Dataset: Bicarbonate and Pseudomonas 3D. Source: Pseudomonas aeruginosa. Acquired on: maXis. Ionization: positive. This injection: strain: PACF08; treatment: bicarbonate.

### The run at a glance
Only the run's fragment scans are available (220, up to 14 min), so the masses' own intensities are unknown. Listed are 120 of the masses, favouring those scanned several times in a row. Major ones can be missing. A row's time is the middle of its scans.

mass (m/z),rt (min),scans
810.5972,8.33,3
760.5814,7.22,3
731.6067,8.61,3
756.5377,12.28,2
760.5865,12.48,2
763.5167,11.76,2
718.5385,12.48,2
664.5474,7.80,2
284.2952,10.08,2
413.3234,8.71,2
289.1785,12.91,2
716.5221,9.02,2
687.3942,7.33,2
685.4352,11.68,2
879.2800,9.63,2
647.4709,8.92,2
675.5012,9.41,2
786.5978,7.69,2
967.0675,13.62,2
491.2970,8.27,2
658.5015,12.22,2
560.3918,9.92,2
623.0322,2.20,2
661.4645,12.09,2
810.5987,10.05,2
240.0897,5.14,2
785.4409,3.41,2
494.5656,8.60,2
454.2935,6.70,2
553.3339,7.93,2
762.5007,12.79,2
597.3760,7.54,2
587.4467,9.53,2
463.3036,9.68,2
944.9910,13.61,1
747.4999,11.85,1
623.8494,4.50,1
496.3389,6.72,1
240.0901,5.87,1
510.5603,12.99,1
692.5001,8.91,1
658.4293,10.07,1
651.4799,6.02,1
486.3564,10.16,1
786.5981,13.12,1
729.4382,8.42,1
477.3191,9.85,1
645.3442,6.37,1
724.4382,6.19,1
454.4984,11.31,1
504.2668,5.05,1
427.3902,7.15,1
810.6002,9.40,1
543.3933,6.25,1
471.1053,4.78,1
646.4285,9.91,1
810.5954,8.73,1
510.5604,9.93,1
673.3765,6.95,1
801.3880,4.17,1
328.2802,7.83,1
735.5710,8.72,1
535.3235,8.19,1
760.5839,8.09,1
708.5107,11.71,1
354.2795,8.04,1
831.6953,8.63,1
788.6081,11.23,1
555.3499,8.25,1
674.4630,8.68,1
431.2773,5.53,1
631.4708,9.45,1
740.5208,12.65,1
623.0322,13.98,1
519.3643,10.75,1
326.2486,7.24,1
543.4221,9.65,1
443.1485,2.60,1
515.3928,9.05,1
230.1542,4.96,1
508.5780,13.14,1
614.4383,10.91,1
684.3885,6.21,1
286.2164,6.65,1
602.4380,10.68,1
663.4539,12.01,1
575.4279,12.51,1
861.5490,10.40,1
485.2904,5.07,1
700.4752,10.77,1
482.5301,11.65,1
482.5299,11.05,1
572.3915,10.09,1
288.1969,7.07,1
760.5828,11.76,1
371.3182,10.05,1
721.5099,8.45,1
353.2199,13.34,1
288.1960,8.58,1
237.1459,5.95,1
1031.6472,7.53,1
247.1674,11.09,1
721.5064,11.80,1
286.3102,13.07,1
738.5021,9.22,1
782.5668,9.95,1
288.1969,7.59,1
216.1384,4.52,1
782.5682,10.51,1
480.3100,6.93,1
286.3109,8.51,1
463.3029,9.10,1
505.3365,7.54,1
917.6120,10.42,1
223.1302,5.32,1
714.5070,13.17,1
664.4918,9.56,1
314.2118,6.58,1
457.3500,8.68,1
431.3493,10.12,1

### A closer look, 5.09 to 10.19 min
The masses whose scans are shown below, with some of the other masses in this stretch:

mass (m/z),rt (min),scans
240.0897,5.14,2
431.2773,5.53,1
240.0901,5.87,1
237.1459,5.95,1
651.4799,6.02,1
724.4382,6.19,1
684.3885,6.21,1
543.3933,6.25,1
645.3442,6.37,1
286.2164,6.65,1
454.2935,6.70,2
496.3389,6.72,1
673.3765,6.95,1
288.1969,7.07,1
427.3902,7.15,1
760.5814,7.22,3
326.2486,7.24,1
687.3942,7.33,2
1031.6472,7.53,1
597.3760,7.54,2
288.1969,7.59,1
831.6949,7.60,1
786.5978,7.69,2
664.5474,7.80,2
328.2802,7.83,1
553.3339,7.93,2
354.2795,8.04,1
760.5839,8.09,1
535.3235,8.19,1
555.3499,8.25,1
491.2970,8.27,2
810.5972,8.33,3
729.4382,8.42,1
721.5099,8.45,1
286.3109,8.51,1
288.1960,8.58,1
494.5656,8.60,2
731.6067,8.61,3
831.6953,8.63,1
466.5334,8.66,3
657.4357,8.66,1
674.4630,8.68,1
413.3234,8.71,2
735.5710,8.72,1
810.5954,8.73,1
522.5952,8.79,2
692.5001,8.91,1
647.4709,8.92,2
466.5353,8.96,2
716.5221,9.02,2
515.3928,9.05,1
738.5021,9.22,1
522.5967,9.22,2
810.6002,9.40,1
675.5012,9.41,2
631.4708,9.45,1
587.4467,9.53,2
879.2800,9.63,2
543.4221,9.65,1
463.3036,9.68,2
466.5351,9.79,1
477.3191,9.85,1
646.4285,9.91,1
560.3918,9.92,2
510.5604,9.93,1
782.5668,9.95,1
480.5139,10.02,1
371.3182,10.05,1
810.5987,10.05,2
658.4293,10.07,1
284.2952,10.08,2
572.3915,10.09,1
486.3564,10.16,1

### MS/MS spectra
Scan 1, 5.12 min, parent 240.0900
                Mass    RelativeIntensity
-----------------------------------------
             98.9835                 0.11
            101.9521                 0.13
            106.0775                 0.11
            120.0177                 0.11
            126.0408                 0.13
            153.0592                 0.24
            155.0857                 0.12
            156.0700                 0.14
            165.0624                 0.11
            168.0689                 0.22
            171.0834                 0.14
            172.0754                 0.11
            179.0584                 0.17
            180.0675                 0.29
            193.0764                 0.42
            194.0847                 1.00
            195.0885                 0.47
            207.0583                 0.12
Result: Neutral losses: CH2O2 to 194.0847, C2H4O2 to 180.0675.

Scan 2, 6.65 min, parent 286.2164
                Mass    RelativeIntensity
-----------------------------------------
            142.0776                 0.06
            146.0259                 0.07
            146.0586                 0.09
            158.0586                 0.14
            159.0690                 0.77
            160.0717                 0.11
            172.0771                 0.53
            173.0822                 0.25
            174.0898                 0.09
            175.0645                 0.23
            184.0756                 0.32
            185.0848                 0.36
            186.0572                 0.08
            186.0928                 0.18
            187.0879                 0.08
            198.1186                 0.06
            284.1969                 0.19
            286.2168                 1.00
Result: Unknown.

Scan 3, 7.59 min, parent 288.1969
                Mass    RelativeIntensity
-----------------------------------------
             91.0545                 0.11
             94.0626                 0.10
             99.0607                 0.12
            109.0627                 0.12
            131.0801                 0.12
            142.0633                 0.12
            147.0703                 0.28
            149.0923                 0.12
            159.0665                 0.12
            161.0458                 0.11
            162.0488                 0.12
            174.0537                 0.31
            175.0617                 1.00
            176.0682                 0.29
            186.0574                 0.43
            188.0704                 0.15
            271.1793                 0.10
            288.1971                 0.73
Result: Best ion formula, uncertain: C18H26NO2+.

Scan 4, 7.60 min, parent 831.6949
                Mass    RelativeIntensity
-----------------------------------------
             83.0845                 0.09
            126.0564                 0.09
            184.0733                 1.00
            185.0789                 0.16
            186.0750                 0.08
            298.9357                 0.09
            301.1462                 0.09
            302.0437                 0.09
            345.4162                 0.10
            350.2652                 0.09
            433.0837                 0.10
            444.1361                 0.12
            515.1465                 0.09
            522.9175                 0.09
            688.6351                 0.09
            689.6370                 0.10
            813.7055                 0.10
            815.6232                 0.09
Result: Likely the lipid SM 42:1;O3 (C47H95N2O7P, [M+H]+).
Annotated peaks: 688.6351: C41H87NO4P+; 184.0733: C5H15NO4P+; 83.0845: C6H11+

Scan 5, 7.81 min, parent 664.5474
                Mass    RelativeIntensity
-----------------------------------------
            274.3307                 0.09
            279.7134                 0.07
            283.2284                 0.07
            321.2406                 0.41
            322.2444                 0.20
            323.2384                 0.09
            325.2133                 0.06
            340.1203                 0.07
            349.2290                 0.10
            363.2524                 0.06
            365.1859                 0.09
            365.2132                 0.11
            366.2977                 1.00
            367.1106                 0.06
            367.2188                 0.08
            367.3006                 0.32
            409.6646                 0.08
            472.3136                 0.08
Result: Best ion formula, uncertain: C40H74NO6+. This scan alone may not settle the call.
Annotated peaks: 366.2977: C22H40NO3+; 363.2524: C22H35O4+; 325.2133: C22H29O2+; 323.2384: C23H31O+; 321.2406: C20H33O3+

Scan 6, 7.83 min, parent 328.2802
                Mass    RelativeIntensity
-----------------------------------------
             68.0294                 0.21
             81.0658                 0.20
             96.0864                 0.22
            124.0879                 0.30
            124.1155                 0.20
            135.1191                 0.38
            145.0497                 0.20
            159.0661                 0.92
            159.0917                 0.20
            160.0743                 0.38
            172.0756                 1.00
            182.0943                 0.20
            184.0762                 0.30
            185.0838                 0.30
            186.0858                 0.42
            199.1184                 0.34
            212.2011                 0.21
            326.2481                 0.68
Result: Unknown.

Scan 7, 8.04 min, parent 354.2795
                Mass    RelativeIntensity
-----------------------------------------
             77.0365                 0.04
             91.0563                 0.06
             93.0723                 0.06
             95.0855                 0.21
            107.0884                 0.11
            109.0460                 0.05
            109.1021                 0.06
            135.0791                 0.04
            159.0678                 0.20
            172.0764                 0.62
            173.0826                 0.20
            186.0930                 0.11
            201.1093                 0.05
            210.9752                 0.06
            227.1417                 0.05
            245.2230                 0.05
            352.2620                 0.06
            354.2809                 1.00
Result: C24H36NO+; most likely C24H35NO as [M+H]+. No structure assigned.
Annotated peaks: 354.2809: precursor; 227.1417: C16H19O+; 172.0764: C11H10NO+; 159.0678: C10H9NO+•; 135.0791: C9H11O+; 109.1021: C8H13+; 95.0855: C7H11+

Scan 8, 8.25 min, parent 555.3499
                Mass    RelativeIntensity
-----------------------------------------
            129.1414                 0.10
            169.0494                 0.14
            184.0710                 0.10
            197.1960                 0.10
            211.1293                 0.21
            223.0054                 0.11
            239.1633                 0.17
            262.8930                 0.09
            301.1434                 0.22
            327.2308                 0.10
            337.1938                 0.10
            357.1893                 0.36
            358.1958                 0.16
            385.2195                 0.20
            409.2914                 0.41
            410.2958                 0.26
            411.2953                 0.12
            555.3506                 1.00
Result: Tentatively CCCCCCCCCC(CC(=O)O)OC(=O)CC(CCCCCCC)OC1OC(C)C(O)C(O)C1O or a related isomer (C28H52O9, [M+Na]+). Likely class: Fatty Acyls. This scan alone may not settle the call.
Chance of each structure for C28H52O9 [M+Na]+: CCCCCCCCCC(CC(=O)O)OC(=O)CC(CCCCCCC)OC1OC(C)C(O)C(O)C1O 0.36; CCCCCCCCCC(CC(=O)OC(CCCCCCC)CC(=O)O)OC1OC(C)C(O)C(O)C1O 0.13; other 0.51
Annotated peaks: 555.3506: precursor; 409.2914: C22H42NaO5+; 301.1434: C18H21O4+; 239.1633: C14H23O3+; 211.1293: C10H20NaO3+; 169.0494: C8H9O4+

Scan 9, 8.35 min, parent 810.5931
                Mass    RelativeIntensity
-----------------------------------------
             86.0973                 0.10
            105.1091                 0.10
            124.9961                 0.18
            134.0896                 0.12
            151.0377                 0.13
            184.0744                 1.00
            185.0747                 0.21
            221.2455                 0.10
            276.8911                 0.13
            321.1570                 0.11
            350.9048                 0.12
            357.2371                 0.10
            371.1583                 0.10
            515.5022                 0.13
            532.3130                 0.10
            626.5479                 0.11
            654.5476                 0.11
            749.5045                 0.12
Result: Best ion formula, uncertain: C44H86NNaO8P+. This ion alone may not settle the call.
Annotated peaks: 654.5476: C42H72NO4+; 515.5022: C32H67O4+; 321.1570: C16H27NaO3P+; 151.0377: C8H7O3+; 86.0973: C5H12N+

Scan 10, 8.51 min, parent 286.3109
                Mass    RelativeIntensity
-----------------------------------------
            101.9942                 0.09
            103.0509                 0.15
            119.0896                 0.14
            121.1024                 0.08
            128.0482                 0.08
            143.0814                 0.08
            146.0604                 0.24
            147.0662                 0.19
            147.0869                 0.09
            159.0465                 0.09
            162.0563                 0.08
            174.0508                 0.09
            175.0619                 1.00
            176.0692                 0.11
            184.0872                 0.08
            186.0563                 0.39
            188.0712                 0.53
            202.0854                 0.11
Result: Unassigned.

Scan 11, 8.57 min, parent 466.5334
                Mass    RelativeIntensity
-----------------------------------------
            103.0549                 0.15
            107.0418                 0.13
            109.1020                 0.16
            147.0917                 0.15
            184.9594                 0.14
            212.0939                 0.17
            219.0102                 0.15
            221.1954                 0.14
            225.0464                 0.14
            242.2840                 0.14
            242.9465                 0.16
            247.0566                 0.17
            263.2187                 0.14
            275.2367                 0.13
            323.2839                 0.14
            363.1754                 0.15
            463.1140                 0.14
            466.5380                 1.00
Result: Best ion formula, uncertain: C32H68N+. This scan alone may not settle the call. Some main peaks are unassigned, so the spectrum may be mixed.

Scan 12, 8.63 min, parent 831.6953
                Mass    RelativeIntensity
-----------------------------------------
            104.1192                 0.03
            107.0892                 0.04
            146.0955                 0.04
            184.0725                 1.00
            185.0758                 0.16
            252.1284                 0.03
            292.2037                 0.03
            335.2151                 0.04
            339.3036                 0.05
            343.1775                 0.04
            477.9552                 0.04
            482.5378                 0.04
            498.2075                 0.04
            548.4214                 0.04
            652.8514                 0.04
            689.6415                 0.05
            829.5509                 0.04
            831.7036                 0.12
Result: C47H96N2O7P+; most likely C47H95N2O7P as [M+H]+. No structure assigned.
Annotated peaks: 831.7036: precursor; 339.3036: C25H39+; 184.0725: C5H15NO4P+

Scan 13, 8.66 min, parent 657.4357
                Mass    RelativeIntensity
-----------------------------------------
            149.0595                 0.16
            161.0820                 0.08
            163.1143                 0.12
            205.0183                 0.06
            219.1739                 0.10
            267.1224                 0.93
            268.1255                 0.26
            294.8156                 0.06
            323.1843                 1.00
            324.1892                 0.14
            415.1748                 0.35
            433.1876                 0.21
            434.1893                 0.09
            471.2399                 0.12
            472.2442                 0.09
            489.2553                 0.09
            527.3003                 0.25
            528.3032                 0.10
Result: Tentatively CC(C)(C)c1cc(CCC(=O)OCC(CO)(CO)COC(=O)CCc2cc(C(C)(C)C)c(O)c(C(C)(C)C)c2)cc(C(C)(C)C)c1O (C39H60O8, [M+H]+).
Chance of each structure for C39H60O8 [M+H]+: CC(C)(C)c1cc(CCC(=O)OCC(CO)(CO)COC(=O)CCc2cc(C(C)(C)C)c(O)c(C(C)(C)C)c2)cc(C(C)(C)C)c1O 0.62; CC(C)(C)c1cc(CCC(=O)OCC(C)(COC(=O)CCc2cc(C(C)(C)C)c(O)c(C(C)(C)C)c2)C(O)O)cc(C(C)(C)C)c1O 0.07; other 0.31
Annotated peaks: 527.3003: C31H43O7+; 471.2399: C27H35O7+; 433.1876: C23H29O8+; 415.1748: C23H27O7+; 323.1843: C18H27O5+; 267.1224: C14H19O5+; 219.1739: C15H23O+; 149.0595: C9H9O2+

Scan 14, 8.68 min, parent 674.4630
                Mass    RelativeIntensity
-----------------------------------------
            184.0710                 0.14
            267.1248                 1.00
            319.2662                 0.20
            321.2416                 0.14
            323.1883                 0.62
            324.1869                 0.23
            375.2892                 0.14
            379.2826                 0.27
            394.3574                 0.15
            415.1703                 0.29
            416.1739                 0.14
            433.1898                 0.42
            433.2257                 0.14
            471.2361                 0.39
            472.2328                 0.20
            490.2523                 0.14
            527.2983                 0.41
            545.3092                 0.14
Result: Elutes with scan 13, and together they fit one molecule, C39H60O8, as [M+H]+ there and [M+NH4]+ here. The ion is then C39H64NO8+.
Annotated peaks: 545.3092: C31H45O8+; 490.2523: C27H38O8+•; 394.3574: C29H46+•; 379.2826: C23H39O4+; 375.2892: C24H39O3+; 324.1869: C25H24+•; 323.1883: C21H25NO2+•; 321.2416: C20H33O3+; 267.1248: C17H17NO2+•

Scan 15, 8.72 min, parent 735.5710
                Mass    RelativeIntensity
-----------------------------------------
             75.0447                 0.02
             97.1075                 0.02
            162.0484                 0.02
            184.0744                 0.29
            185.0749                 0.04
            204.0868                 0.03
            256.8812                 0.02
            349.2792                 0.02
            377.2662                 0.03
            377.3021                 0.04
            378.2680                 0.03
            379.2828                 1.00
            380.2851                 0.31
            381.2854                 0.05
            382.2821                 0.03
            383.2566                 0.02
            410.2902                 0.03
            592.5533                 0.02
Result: Best ion formula, uncertain: C42H80NaO8+. This scan alone may not settle the call.
Annotated peaks: 381.2854: C19H41O7+

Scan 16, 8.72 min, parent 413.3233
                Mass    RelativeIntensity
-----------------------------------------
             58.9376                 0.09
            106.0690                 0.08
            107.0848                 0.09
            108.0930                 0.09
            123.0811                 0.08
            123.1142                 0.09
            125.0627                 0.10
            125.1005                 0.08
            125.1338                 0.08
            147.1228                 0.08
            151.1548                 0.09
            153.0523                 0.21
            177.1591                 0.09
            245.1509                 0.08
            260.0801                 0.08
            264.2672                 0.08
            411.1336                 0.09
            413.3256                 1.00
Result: By mass alone: 147.1228 C5H15N4O+, 123.0811 C8H11O+.

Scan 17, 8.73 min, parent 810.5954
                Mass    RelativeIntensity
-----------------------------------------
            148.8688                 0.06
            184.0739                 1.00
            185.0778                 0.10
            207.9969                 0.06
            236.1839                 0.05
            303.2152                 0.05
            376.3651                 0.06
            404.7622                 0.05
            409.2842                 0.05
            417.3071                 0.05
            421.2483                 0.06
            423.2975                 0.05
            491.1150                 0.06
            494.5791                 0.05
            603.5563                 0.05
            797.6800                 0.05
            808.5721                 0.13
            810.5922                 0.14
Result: Likely the lipid PC 38:4 (C46H84NO8P, [M+H]+).
Annotated peaks: 810.5922: precursor; 421.2483: C24H38O4P+; 409.2842: C24H42O3P+; 303.2152: C16H31O5+; 236.1839: C11H26NO4+; 184.0739: C5H15NO4P+

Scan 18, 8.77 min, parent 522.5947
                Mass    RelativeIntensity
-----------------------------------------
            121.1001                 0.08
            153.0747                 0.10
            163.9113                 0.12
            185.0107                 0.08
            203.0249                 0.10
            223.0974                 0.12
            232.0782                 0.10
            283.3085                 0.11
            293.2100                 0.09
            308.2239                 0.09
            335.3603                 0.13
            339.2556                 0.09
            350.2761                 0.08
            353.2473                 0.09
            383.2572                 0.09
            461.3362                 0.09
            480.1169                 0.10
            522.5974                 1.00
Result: Best ion formula, uncertain: C36H76N+. This scan alone may not settle the call.

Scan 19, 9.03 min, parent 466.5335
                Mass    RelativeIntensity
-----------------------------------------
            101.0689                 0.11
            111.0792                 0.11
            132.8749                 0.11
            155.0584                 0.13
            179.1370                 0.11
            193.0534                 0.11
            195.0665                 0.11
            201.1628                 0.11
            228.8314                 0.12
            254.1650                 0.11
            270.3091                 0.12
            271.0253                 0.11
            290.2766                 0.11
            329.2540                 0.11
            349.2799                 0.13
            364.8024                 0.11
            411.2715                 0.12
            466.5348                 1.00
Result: Best ion formula, uncertain: C32H68N+. This scan alone may not settle the call. Some main peaks are unassigned, so the spectrum may be mixed.

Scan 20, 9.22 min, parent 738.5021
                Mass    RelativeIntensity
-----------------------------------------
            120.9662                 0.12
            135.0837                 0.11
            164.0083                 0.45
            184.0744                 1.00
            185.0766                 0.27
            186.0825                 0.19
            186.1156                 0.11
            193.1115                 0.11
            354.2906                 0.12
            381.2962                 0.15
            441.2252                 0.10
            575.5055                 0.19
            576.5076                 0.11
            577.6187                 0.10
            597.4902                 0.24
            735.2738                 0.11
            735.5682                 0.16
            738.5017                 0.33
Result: Best ion formula, uncertain: C39H74NNaO8P+. Likely class: Glycerophospholipids. This ion alone may not settle the call.
Annotated peaks: 738.5017: precursor; 575.5055: C37H67O4+; 381.2962: C21H42NaO4+; 164.0083: C2H8NNaO4P+

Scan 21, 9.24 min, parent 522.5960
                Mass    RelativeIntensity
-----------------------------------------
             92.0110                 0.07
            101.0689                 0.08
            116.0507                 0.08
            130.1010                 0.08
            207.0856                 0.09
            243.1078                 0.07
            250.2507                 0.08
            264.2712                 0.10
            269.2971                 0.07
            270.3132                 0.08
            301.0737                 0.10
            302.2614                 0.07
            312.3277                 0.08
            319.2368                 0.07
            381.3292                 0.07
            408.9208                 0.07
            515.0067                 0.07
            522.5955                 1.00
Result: Best ion formula, uncertain: C36H76N+. This scan alone may not settle the call.

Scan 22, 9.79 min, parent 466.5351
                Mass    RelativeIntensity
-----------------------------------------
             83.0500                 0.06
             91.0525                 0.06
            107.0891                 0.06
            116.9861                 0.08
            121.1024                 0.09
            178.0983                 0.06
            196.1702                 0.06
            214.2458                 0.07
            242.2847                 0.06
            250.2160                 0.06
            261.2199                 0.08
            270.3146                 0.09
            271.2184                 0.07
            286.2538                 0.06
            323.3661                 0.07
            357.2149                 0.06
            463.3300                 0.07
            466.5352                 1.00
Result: Best ion formula, uncertain: C32H68N+.

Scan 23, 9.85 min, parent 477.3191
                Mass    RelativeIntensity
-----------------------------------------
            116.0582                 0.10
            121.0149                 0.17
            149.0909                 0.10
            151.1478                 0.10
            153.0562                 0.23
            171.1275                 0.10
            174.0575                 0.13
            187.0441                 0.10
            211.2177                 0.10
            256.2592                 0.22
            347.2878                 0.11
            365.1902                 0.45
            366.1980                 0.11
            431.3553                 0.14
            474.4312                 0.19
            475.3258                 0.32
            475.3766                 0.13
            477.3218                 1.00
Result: By mass alone: 151.1478 C11H19+, 149.0909 C5H13N2O3+.

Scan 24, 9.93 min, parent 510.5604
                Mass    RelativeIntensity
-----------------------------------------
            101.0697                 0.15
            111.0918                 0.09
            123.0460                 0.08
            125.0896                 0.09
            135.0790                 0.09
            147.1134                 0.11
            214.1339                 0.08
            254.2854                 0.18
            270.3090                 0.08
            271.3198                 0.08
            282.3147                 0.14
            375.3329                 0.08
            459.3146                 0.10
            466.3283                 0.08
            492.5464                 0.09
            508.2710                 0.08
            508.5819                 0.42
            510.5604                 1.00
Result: Best ion formula, uncertain: C34H72NO+. This scan alone may not settle the call.

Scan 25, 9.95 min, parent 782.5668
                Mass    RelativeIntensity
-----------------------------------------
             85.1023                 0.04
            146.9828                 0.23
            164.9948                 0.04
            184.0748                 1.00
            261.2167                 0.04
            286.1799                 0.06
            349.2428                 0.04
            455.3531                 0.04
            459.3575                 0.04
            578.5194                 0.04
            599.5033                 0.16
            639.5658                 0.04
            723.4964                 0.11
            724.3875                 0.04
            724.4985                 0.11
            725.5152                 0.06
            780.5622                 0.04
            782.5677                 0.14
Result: C44H81NO8P+; most likely C44H80NO8P as [M+H]+. No structure assigned.
Annotated peaks: 725.5152: C41H74O8P+ loss of C3H7N; 724.4985: C41H73O8P+•; 723.4964: C41H72O8P+ loss of C3H9N; 599.5033: C39H67O4+; 459.3575: C26H52O4P+; 286.1799: C18H24NO2+; 184.0748: C12H10NO+; 164.9948: C4H6O5P+; 146.9828: C4H4O4P+

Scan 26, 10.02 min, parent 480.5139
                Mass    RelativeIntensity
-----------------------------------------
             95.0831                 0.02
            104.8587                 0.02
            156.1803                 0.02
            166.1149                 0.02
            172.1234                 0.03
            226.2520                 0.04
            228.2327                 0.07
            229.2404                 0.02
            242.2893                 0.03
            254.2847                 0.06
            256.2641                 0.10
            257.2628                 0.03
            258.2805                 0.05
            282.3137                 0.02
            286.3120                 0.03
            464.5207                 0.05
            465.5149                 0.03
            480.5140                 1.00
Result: Best ion formula, uncertain: C32H66NO+.

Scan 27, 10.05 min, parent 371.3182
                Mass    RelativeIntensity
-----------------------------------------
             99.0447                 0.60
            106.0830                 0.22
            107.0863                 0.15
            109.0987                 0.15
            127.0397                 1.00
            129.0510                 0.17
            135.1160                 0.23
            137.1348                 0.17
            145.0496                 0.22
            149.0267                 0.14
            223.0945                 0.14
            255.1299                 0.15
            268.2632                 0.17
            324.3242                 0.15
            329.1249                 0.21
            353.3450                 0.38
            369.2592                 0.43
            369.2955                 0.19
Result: By mass alone: 107.0863 C8H11+, 99.0447 C5H7O2+.

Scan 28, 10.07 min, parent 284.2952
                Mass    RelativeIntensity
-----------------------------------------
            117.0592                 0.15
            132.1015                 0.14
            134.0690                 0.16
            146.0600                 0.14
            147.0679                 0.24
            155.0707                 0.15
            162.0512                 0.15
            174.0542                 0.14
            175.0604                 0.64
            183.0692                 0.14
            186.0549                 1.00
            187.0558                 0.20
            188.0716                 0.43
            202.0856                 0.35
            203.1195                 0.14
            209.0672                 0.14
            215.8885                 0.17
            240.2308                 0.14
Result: Best ion formula, uncertain: C18H38NO+. Some main peaks are unassigned, so the spectrum may be mixed.

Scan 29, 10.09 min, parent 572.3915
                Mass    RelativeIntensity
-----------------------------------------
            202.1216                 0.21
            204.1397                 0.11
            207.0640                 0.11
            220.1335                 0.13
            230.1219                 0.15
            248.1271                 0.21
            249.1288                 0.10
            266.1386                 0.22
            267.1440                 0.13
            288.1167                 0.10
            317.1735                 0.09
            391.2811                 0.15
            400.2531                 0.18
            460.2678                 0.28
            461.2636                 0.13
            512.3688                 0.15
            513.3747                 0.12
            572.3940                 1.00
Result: Neutral losses: C2H4O2 to 512.3688.

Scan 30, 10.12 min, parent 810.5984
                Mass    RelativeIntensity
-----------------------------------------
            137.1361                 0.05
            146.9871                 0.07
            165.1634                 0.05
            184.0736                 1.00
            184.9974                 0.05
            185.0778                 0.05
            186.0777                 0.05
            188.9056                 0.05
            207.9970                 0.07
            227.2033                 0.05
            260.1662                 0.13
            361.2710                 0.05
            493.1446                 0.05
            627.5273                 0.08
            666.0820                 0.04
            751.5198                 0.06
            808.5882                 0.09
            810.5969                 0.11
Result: Likely the lipid PC 38:4 (C46H84NO8P, [M+H]+).
Annotated peaks: 810.5969: precursor; 361.2710: C23H37O3+; 184.0736: C5H15NO4P+; 165.1634: C12H21+

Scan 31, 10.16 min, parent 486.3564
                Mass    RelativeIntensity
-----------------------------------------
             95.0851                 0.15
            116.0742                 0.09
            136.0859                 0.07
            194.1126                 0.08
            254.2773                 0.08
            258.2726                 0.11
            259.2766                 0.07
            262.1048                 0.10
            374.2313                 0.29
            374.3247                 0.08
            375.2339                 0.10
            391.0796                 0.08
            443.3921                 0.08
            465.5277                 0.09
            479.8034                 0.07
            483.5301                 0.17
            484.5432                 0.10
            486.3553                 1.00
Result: Best ion formula, uncertain: C28H49NNaO4+. This ion alone may not settle the call.

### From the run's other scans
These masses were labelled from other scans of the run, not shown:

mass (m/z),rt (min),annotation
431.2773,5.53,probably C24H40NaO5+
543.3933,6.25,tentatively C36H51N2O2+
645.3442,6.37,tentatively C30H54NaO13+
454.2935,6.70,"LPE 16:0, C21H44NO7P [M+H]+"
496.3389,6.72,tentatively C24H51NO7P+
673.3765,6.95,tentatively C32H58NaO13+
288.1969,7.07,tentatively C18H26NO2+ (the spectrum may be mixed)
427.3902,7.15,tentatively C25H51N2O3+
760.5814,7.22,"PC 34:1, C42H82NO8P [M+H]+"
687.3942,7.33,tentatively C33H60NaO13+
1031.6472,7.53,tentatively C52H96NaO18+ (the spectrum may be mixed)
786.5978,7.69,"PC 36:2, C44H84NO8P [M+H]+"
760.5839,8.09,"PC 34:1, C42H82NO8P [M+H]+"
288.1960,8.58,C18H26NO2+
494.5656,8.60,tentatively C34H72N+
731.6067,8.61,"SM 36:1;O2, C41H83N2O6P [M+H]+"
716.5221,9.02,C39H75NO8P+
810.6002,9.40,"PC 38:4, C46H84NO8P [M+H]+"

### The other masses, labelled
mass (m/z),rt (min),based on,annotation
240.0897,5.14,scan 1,no label
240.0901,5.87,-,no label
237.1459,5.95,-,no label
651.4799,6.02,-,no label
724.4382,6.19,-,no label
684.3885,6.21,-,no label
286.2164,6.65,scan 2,no label
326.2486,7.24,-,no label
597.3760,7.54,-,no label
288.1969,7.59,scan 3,tentatively C18H26NO2+
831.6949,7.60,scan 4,"likely SM 42:1;O3, C47H95N2O7P [M+H]+"
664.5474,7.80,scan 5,tentatively C40H74NO6+
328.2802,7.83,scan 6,no label
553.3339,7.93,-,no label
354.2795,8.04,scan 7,probably C24H35NO [M+H]+
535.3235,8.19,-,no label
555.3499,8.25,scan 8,"tentatively CCCCCCCCCC(CC(=O)O)OC(=O)CC(CCCCCCC)OC1OC(C)C(O)C(O)C1O or an isomer, C28H52O9 [M+Na]+"
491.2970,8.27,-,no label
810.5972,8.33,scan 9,tentatively C44H86NNaO8P+
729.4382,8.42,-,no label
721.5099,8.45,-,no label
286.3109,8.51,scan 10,no label
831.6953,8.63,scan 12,probably C47H95N2O7P [M+H]+
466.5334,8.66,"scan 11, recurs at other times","tentatively C32H68N+ (the spectrum may be mixed) (perhaps background, or a peak's tail)"
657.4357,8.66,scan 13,"tentatively CC(C)(C)c1cc(CCC(=O)OCC(CO)(CO)COC(=O)CCc2cc(C(C)(C)C)c(O)c(C(C)(C)C)c2)cc(C(C)(C)C)c1O, C39H60O8 [M+H]+, usually a lab contaminant"
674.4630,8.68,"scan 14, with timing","probably [M+NH4]+ of the molecule that gives 657.4357 (C39H60O8), usually a lab contaminant"
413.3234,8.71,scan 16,no label
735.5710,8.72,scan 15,tentatively C42H80NaO8+
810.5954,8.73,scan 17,"likely PC 38:4, C46H84NO8P [M+H]+"
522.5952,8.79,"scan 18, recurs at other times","tentatively C36H76N+ (perhaps background, or a peak's tail)"
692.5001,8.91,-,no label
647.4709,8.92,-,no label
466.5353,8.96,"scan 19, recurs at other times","tentatively C32H68N+ (the spectrum may be mixed) (perhaps background, or a peak's tail)"
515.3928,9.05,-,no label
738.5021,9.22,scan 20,tentatively C39H74NNaO8P+
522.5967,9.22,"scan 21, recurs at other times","tentatively C36H76N+ (perhaps background, or a peak's tail)"
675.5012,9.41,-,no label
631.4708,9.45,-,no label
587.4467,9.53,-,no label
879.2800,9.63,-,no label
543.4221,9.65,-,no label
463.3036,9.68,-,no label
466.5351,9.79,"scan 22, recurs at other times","tentatively C32H68N+ (perhaps background, or a peak's tail)"
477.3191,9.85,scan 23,no label
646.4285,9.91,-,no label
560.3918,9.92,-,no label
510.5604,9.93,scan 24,tentatively C34H72NO+
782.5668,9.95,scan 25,probably C44H80NO8P [M+H]+
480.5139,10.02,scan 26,tentatively C32H66NO+
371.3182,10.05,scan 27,no label
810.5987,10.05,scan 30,"likely PC 38:4, C46H84NO8P [M+H]+"
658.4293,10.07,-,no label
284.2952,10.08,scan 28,tentatively C18H38NO+ (the spectrum may be mixed)
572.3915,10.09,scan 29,no label
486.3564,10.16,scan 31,tentatively C28H49NNaO4+

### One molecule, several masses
- At 8.66 min, 2 masses probably come from one molecule, tentatively CC(C)(C)c1cc(CCC(=O)OCC(CO)(CO)COC(=O)CCc2cc(C(C)(C)C)c(O)c(C(C)(C)C)c2)cc(C(C)(C)C)c1O (C39H60O8), usually a lab contaminant: 657.4357 [M+H]+ and 674.4630 [M+NH4]+.